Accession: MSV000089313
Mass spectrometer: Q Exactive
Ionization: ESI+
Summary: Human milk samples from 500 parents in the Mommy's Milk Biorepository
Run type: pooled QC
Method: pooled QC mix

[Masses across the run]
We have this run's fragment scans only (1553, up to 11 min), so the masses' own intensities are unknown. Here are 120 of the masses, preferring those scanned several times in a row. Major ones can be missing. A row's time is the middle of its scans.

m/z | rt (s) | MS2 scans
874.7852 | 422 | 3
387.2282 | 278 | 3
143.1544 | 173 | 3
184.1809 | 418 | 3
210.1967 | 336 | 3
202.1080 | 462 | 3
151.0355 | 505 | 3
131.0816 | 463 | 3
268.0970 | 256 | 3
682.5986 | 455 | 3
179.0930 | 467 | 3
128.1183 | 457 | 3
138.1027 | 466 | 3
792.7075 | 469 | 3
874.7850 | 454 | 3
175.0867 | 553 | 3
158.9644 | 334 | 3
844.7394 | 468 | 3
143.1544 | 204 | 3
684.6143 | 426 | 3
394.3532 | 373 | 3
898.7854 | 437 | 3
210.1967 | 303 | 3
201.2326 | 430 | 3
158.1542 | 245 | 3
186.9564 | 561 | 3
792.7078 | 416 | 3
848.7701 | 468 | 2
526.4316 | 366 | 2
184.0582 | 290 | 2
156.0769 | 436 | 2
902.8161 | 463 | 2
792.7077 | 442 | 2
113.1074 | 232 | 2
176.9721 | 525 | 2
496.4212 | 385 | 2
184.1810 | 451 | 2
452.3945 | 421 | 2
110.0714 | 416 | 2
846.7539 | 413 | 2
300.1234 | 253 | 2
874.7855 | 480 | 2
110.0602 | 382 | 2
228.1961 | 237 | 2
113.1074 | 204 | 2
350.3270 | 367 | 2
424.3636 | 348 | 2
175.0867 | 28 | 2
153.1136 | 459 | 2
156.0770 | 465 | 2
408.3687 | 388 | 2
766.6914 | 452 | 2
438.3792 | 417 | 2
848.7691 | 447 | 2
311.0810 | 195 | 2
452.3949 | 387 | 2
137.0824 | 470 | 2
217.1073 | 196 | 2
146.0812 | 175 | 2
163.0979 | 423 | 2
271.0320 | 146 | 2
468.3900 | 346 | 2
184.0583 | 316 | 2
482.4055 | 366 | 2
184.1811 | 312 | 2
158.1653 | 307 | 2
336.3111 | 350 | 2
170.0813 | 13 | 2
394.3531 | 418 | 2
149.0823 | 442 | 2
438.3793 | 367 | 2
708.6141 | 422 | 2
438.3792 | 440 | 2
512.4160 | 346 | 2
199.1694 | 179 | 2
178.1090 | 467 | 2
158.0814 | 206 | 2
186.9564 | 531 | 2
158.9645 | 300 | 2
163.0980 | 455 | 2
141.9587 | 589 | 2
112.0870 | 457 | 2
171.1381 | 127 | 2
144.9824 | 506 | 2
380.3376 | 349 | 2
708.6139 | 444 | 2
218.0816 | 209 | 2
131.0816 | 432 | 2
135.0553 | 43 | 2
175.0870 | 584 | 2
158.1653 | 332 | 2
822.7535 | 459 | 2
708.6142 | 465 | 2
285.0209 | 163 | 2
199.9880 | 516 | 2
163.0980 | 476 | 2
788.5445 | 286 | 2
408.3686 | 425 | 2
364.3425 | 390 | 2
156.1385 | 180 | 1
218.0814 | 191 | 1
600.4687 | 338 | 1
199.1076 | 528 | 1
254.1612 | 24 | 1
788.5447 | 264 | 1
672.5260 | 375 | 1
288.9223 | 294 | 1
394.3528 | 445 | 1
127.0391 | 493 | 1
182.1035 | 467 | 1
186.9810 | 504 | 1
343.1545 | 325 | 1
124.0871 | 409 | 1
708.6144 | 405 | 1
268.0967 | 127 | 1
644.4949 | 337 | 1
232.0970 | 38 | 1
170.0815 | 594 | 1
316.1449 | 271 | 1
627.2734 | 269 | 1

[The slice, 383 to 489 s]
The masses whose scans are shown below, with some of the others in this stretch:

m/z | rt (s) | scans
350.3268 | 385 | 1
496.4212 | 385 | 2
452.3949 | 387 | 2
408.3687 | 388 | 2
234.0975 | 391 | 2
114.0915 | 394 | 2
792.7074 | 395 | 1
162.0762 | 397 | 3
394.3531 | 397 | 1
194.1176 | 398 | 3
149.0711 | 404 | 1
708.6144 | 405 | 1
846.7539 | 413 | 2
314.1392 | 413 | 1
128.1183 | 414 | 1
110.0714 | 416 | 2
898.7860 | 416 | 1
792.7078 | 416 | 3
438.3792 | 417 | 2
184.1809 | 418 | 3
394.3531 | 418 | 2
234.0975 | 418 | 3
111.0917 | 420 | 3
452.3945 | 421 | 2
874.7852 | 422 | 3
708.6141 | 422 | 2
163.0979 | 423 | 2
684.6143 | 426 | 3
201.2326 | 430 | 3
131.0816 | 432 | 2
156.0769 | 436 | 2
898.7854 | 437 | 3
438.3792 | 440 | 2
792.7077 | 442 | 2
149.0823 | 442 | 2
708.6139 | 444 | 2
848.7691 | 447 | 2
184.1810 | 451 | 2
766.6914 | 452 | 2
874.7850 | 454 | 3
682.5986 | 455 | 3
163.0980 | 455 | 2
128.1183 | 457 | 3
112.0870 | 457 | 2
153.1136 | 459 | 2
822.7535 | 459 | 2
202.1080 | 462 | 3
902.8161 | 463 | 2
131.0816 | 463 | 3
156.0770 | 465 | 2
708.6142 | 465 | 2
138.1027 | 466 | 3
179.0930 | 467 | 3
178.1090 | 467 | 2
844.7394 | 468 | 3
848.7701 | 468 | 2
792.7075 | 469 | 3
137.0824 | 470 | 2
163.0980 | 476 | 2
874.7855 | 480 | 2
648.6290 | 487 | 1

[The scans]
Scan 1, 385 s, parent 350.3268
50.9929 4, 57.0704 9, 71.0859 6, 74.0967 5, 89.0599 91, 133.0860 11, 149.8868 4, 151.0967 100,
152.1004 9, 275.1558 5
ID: Ion C19H44NO4+, likely [M+NH4]+ of C19H40O4; structure open. Class: Organooxygen compounds.
Peak assignments: m/z 57.0704 C4H9+ | m/z 71.0859 C5H11+ | m/z 151.0967 C6H15O4+
Possible structures for C19H40O4 [M+NH4]+ (probability): 2-[2-(2-tridecoxyethoxy)ethoxy]ethanol, CCCCCCCCCCCCCOCCOCCOCCO: 0.50 | 2-[2-(2-tridecan-2-yloxyethoxy)ethoxy]ethanol, CCCCCCCCCCCC(C)OCCOCCOCCO: 0.09 | other: 0.41

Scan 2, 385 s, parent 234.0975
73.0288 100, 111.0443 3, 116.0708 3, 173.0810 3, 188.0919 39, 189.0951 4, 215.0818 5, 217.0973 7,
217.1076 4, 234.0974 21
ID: Composition C9H16NO6+; not identified further. Class: Carboxylic acids and derivatives.
Peak assignments: m/z 73.0288 C3H5O2+ | m/z 188.0919 C8H14NO4+ (loss of CH2O2) | m/z 234.0974 C9H16NO6+ (precursor)
Possible structures for C9H15NO6 [M+H]+ (probability): 2-[bis(2-formyloxyethyl)amino]ethyl formate, O=COCCN(CCOC=O)CCOC=O: 0.42 | 3-[bis(2-formyloxyethyl)amino]propanoic acid, O=COCCN(CCOC=O)CCC(=O)O: 0.05 | 3-[bis(2-carboxyethyl)amino]propanoic acid, O=C(O)CCN(CCC(=O)O)CCC(=O)O: 0.04 | other: 0.49

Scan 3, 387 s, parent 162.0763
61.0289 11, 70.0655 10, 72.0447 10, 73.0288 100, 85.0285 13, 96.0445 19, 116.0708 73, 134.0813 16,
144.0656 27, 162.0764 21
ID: Composition C6H12NO4+; not identified further.
Peak assignments: m/z 61.0289 C2H5O2+ | m/z 70.0655 C4H8N+ (loss of C2H4O4) | m/z 72.0447 C3H6NO+ (loss of C3H6O3) | m/z 73.0288 C3H5O2+ (loss of C3H7NO2) | m/z 85.0285 C4H5O2+ (loss of C2H7NO2) | m/z 96.0445 C5H6NO+ | m/z 116.0708 C5H10NO2+ (loss of CH2O2) | m/z 134.0813 C5H12NO3+ (loss of CO) | m/z 144.0656 C6H10NO3+ (loss of H2O) | m/z 162.0764 C6H12NO4+ (precursor)

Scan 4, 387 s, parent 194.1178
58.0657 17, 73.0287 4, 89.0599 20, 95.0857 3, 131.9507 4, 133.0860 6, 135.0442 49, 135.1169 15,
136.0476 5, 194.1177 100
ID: Composition C11H16NO2+; not identified further.
Peak assignments: m/z 58.0657 C3H8N+ | m/z 73.0287 C3H5O2+ | m/z 95.0857 C7H11+ (loss of C4H5NO2) | m/z 135.0442 C8H7O2+ (loss of C3H9N) | m/z 135.1169 C10H15+ (loss of CHNO2) | m/z 194.1177 C11H16NO2+ (precursor)
Possible structures (probability): (3-carboxyphenyl)methyl-trimethylazanium, C[N+](C)(C)Cc1cccc(C(=O)O)c1 as [M]+: 0.22 | (4-carboxyphenyl)methyl-trimethylazanium, C[N+](C)(C)Cc1ccc(C(=O)O)cc1 as [M]+: 0.17 | 1,3-Benzodioxolylbutanamine, CCC(N)Cc1ccc2c(c1)OCO2 as [M+H]+: 0.11 | C[N+](C)(C)CC(=O)c1ccc(O)cc1 as [M]+ (in silico): 0.03 | other: 0.47

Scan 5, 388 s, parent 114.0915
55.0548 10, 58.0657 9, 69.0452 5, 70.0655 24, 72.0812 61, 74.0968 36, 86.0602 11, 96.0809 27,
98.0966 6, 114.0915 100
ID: Composition C6H12NO+; not identified further.
Peak assignments: m/z 55.0548 C4H7+ (loss of C2H5NO) | m/z 58.0657 C3H8N+ (loss of C3H4O) | m/z 70.0655 C4H8N+ (loss of C2H4O) | m/z 72.0812 C4H10N+ (loss of C2H2O) | m/z 86.0602 C4H8NO+ (loss of C2H4) | m/z 96.0809 C6H10N+ (loss of H2O) | m/z 114.0915 C6H12NO+ (precursor)

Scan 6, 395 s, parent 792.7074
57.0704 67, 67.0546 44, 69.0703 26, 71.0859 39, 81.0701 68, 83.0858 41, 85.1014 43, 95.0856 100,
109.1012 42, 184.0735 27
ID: Tentative composition C49H94NO6+.
Peak assignments: m/z 57.0704 C4H9+ | m/z 67.0546 C5H7+ | m/z 69.0703 C5H9+ | m/z 71.0859 C5H11+ | m/z 81.0701 C6H9+ | m/z 83.0858 C6H11+ | m/z 85.1014 C6H13+ | m/z 95.0856 C7H11+ | m/z 109.1012 C8H13+

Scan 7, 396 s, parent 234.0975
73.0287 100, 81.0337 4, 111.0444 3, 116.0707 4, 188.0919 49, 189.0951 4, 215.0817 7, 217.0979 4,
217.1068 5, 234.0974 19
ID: Composition C9H16NO6+; not identified further. Class: Carboxylic acids and derivatives.
Peak assignments: m/z 73.0287 C3H5O2+ | m/z 188.0919 C8H14NO4+ (loss of CH2O2) | m/z 234.0974 C9H16NO6+ (precursor)
Possible structures for C9H15NO6 [M+H]+ (probability): 2-[bis(2-formyloxyethyl)amino]ethyl formate, O=COCCN(CCOC=O)CCOC=O: 0.42 | 3-[bis(2-formyloxyethyl)amino]propanoic acid, O=COCCN(CCOC=O)CCC(=O)O: 0.05 | 3-[bis(2-carboxyethyl)amino]propanoic acid, O=C(O)CCN(CCC(=O)O)CCC(=O)O: 0.04 | other: 0.49

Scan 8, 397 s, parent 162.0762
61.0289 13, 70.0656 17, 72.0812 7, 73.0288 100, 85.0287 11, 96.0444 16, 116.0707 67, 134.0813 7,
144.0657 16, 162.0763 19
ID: Composition C6H12NO4+; not identified further.
Peak assignments: m/z 61.0289 C2H5O2+ | m/z 70.0656 C4H8N+ (loss of C2H4O4) | m/z 72.0812 C4H10N+ (loss of C2H2O4) | m/z 73.0288 C3H5O2+ (loss of C3H7NO2) | m/z 85.0287 C4H5O2+ (loss of C2H7NO2) | m/z 96.0444 C5H6NO+ | m/z 116.0707 C5H10NO2+ (loss of CH2O2) | m/z 134.0813 C5H12NO3+ (loss of CO) | m/z 144.0657 C6H10NO3+ (loss of H2O) | m/z 162.0763 C6H12NO4+ (precursor)

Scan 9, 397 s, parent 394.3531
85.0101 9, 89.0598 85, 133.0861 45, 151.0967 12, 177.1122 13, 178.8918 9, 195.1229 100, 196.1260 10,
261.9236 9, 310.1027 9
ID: Ion C21H48NO5+, likely [M+NH4]+ of C21H44O5; structure open. Class: Organooxygen compounds.
Peak assignments: m/z 151.0967 C6H15O4+ | m/z 195.1229 C8H19O5+
Possible structures for C21H44O5 [M+NH4]+ (probability): 2-[2-[2-(2-tridecoxyethoxy)ethoxy]ethoxy]ethanol, CCCCCCCCCCCCCOCCOCCOCCOCCO: 0.13 | 2-[2-[2-(2-tridecan-7-yloxyethoxy)ethoxy]ethoxy]ethanol, CCCCCCC(CCCCCC)OCCOCCOCCOCCO: 0.06 | CCCCCCCCCCCC(C)OCCOCCOCCOCCO (in silico): 0.04 | other: 0.77

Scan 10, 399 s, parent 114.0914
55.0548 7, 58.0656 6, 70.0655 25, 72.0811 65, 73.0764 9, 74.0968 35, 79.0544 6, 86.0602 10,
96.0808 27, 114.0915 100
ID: Composition C6H12NO+; not identified further.
Peak assignments: m/z 55.0548 C4H7+ (loss of C2H5NO) | m/z 58.0656 C3H8N+ (loss of C3H4O) | m/z 70.0655 C4H8N+ (loss of C2H4O) | m/z 72.0811 C4H10N+ (loss of C2H2O) | m/z 79.0544 C6H7+ (loss of H2O + NH3) | m/z 86.0602 C4H8NO+ (loss of C2H4) | m/z 96.0808 C6H10N+ (loss of H2O) | m/z 114.0915 C6H12NO+ (precursor)

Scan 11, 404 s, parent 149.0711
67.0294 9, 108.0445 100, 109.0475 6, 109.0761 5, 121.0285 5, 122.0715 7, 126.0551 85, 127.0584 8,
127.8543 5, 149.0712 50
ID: Composition C8H9N2O+; not identified further.
Peak assignments: m/z 67.0294 C3H3N2+ (loss of C5H6O) | m/z 108.0445 C6H6NO+ (loss of C2H3N) | m/z 149.0712 C8H9N2O+ (precursor)

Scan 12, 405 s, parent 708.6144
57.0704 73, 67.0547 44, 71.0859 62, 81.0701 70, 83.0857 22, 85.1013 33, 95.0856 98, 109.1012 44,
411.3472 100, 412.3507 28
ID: triacylglycerol; TG 40:2; C43H78O6; [M+NH4]+. Only the total of carbons and double bonds is known.
Peak assignments: m/z 57.0704 C4H9+ | m/z 67.0547 C5H7+ | m/z 71.0859 C5H11+ | m/z 81.0701 C6H9+ | m/z 83.0857 C6H11+ | m/z 85.1013 C6H13+ | m/z 95.0856 C7H11+ | m/z 109.1012 C8H13+ | m/z 411.3472 C25H47O4+

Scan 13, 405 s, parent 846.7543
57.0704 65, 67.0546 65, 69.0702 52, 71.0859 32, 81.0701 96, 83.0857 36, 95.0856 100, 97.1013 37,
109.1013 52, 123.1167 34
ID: Ion C53H100NO6+, likely [M+NH4]+ of C53H96O6; structure open. Class: Glycerolipids.
Peak assignments: m/z 57.0704 C4H9+ | m/z 67.0546 C5H7+ | m/z 69.0702 C5H9+ | m/z 71.0859 C5H11+ | m/z 81.0701 C6H9+ | m/z 83.0857 C6H11+ | m/z 95.0856 C7H11+ | m/z 97.1013 C7H13+ | m/z 109.1013 C8H13+ | m/z 123.1167 C9H15+

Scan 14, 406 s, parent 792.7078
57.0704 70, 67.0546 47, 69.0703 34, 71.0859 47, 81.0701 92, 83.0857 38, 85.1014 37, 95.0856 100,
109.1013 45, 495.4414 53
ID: Lipid: TG 46:2 (C49H90O6, [M+NH4]+).
Peak assignments: m/z 57.0704 C4H9+ | m/z 67.0546 C5H7+ | m/z 69.0703 C5H9+ | m/z 71.0859 C5H11+ | m/z 81.0701 C6H9+ | m/z 83.0857 C6H11+ | m/z 85.1014 C6H13+ | m/z 95.0856 C7H11+ | m/z 109.1013 C8H13+ | m/z 495.4414 C31H59O4+

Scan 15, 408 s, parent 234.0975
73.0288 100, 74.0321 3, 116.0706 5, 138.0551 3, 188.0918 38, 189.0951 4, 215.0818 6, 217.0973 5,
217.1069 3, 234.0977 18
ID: Composition C9H16NO6+; not identified further. Class: Carboxylic acids and derivatives.
Peak assignments: m/z 73.0288 C3H5O2+ | m/z 116.0706 C5H10NO2+ | m/z 188.0918 C8H14NO4+ (loss of CH2O2) | m/z 234.0977 C9H16NO6+ (precursor)
Possible structures for C9H15NO6 [M+H]+ (probability): 2-[bis(2-formyloxyethyl)amino]ethyl formate, O=COCCN(CCOC=O)CCOC=O: 0.42 | 3-[bis(2-formyloxyethyl)amino]propanoic acid, O=COCCN(CCOC=O)CCC(=O)O: 0.05 | 3-[bis(2-carboxyethyl)amino]propanoic acid, O=C(O)CCN(CCC(=O)O)CCC(=O)O: 0.04 | other: 0.49

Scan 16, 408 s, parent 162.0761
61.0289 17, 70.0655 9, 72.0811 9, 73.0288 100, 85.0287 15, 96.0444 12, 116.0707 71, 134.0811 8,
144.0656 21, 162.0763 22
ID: Composition C6H12NO4+; not identified further.
Peak assignments: m/z 61.0289 C2H5O2+ | m/z 70.0655 C4H8N+ (loss of C2H4O4) | m/z 72.0811 C4H10N+ (loss of C2H2O4) | m/z 73.0288 C3H5O2+ (loss of C3H7NO2) | m/z 85.0287 C4H5O2+ (loss of C2H7NO2) | m/z 96.0444 C5H6NO+ | m/z 116.0707 C5H10NO2+ (loss of CH2O2) | m/z 134.0811 C5H12NO3+ (loss of CO) | m/z 144.0656 C6H10NO3+ (loss of H2O) | m/z 162.0763 C6H12NO4+ (precursor)

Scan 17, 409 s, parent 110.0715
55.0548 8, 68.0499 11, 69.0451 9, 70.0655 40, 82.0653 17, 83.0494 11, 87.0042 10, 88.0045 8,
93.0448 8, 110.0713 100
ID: Ion C5H8N3+, likely [M+H]+ of C5H7N3; structure open.
Peak assignments: m/z 55.0548 C4H7+ (loss of CHN3) | m/z 68.0499 C4H6N+ (loss of CH2N2) | m/z 69.0451 C3H5N2+ (loss of C2H3N) | m/z 70.0655 C4H8N+ (loss of CN2) | m/z 93.0448 C5H5N2+ (loss of NH3) | m/z 110.0713 C5H8N3+ (precursor)
Possible structures for C5H7N3 [M+H]+ (probability): 2-amino-4-methylpyrimidine, Cc1ccnc(N)n1: 0.14 | 2-methylpyrimidin-4-amine, Cc1nccc(N)n1: 0.04 | other: 0.82

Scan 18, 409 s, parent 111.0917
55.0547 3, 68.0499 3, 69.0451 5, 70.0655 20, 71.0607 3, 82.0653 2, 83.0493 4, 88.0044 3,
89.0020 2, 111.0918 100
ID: Composition C6H11N2+; not identified further.
Peak assignments: m/z 55.0547 C4H7+ (loss of C2H4N2) | m/z 68.0499 C4H6N+ (loss of C2H5N) | m/z 69.0451 C3H5N2+ (loss of C3H6) | m/z 70.0655 C4H8N+ (loss of C2H3N) | m/z 71.0607 C3H7N2+ (loss of C3H4) | m/z 82.0653 C5H8N+ (loss of CH3N) | m/z 111.0918 C6H11N2+ (precursor)

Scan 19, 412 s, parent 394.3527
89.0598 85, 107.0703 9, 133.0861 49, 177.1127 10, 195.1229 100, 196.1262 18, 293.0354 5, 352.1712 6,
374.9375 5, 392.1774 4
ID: Ion C21H48NO5+, likely [M+NH4]+ of C21H44O5; structure open. Class: Organooxygen compounds.
Peak assignments: m/z 107.0703 C4H11O3+ | m/z 195.1229 C8H19O5+
Possible structures for C21H44O5 [M+NH4]+ (probability): 2-[2-[2-(2-tridecoxyethoxy)ethoxy]ethoxy]ethanol, CCCCCCCCCCCCCOCCOCCOCCOCCO: 0.13 | 2-[2-[2-(2-tridecan-7-yloxyethoxy)ethoxy]ethoxy]ethanol, CCCCCCC(CCCCCC)OCCOCCOCCOCCO: 0.06 | CCCCCCCCCCCC(C)OCCOCCOCCOCCO (in silico): 0.04 | other: 0.77

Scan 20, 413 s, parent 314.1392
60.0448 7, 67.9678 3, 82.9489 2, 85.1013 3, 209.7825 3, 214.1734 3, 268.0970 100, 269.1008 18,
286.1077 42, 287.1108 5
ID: [M+H]+ of C18H19NO4: Coumarin 314, CCOC(=O)c1cc2cc3c4c(c2oc1=O)CCCN4CCC3. Class: Coumarins and derivatives.
Peak assignments: m/z 60.0448 C2H6NO+ | m/z 268.0970 C16H14NO3+ (loss of C2H6O) | m/z 286.1077 C16H16NO4+ (loss of C2H4)
Possible structures for C18H19NO4 [M+H]+ (probability): Coumarin 314, CCOC(=O)c1cc2cc3c4c(c2oc1=O)CCCN4CCC3: 0.93 | other: 0.07

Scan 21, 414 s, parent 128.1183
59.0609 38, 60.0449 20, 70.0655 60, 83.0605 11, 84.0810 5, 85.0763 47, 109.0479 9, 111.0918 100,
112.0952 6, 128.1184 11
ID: Composition C6H14N3+; not identified further.
Peak assignments: m/z 59.0609 C2H7N2+ (loss of C4H7N) | m/z 70.0655 C4H8N+ (loss of C2H6N2) | m/z 83.0605 C4H7N2+ (loss of C2H7N) | m/z 84.0810 C5H10N+ (loss of CH4N2) | m/z 85.0763 C4H9N2+ (loss of C2H5N) | m/z 111.0918 C6H11N2+ (loss of NH3) | m/z 128.1184 C6H14N3+ (precursor)
Possible structures for C6H13N3 [M+H]+ (probability): 2-(2-methyl-4,5-dihydroimidazol-1-yl)ethanamine, CC1=NCCN1CCN: 0.10 | other: 0.90

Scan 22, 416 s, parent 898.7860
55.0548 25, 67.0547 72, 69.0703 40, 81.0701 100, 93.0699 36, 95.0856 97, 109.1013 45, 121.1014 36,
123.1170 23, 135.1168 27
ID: Ion C57H104NO6+, likely [M+NH4]+ of C57H100O6; structure open. Class: Glycerolipids.
Peak assignments: m/z 55.0548 C4H7+ | m/z 67.0547 C5H7+ | m/z 69.0703 C5H9+ | m/z 81.0701 C6H9+ | m/z 93.0699 C7H9+ | m/z 95.0856 C7H11+ | m/z 109.1013 C8H13+ | m/z 121.1014 C9H13+ | m/z 123.1170 C9H15+ | m/z 135.1168 C10H15+

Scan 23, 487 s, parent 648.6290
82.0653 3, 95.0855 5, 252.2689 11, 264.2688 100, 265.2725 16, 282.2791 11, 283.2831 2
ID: Lipid: Cer 18:1;O2/24:1 (C42H81NO3, [M+H]+). Double-bond positions are not determined.
Peak assignments: m/z 95.0855 C7H11+ | m/z 252.2689 C17H34N+ | m/z 264.2688 C18H34N+ | m/z 282.2791 C18H36NO+

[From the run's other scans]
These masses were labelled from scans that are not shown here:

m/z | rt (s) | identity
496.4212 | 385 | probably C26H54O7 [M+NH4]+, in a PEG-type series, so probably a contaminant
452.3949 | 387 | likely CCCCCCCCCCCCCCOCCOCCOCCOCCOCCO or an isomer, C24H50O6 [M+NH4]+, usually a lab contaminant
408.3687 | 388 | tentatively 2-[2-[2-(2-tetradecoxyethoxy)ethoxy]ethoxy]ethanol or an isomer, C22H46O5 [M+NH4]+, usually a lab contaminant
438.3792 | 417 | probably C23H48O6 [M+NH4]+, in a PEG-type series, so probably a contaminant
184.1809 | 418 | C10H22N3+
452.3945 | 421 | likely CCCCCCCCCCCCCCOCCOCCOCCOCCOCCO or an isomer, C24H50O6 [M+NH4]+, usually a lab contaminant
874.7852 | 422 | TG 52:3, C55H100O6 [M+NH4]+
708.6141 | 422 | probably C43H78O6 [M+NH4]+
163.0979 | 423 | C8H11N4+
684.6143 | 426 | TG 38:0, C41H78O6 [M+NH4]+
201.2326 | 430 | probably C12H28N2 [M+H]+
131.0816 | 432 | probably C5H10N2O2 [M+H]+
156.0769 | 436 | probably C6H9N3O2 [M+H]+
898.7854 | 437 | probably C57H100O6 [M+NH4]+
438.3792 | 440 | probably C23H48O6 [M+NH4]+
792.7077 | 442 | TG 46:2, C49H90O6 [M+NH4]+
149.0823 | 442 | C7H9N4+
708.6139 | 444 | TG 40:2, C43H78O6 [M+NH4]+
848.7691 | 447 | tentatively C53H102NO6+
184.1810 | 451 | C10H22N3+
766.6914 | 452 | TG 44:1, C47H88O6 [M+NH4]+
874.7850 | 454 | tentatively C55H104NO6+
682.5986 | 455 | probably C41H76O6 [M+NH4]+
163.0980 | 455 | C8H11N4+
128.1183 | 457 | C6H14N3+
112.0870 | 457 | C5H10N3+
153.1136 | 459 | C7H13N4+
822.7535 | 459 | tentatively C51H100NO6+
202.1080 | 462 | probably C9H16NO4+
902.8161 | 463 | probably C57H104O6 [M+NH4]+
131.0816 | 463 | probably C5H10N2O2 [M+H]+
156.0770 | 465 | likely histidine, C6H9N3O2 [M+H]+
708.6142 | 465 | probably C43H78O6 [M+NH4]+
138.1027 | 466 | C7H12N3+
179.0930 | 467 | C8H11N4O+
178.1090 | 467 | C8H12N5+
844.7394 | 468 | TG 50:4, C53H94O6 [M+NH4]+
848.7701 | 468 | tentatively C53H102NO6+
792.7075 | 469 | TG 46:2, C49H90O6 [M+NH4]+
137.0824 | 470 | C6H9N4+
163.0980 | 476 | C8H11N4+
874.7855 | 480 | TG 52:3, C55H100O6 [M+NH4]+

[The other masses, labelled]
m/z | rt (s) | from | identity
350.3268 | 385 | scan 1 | probably C19H40O4 [M+NH4]+, in a PEG-type series, so probably a contaminant
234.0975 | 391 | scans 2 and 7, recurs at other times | C9H16NO6+ (perhaps background, or a peak's tail)
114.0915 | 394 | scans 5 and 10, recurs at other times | C6H12NO+ (perhaps background, or a peak's tail)
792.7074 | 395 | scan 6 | tentatively C49H94NO6+
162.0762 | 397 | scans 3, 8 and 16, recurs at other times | C6H12NO4+ (perhaps background, or a peak's tail)
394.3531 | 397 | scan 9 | probably C21H44O5 [M+NH4]+, in a PEG-type series, so probably a contaminant
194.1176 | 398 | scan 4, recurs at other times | C11H16NO2+ (perhaps background, or a peak's tail)
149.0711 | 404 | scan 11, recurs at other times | C8H9N2O+ (perhaps background, or a peak's tail)
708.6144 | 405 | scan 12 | TG 40:2, C43H78O6 [M+NH4]+
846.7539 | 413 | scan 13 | probably C53H96O6 [M+NH4]+
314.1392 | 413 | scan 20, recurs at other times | Coumarin 314, C18H19NO4 [M+H]+, usually a lab contaminant (perhaps background, or a peak's tail)
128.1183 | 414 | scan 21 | C6H14N3+
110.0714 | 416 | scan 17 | probably C5H7N3 [M+H]+
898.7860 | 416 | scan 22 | probably C57H100O6 [M+NH4]+
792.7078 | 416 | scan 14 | TG 46:2, C49H90O6 [M+NH4]+
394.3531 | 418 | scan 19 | probably C21H44O5 [M+NH4]+, in a PEG-type series, so probably a contaminant
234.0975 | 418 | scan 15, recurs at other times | C9H16NO6+ (perhaps background, or a peak's tail)
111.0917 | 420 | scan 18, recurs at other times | C6H11N2+ (perhaps background, or a peak's tail)
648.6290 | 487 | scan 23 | Cer 18:1;O2/24:1, C42H81NO3 [M+H]+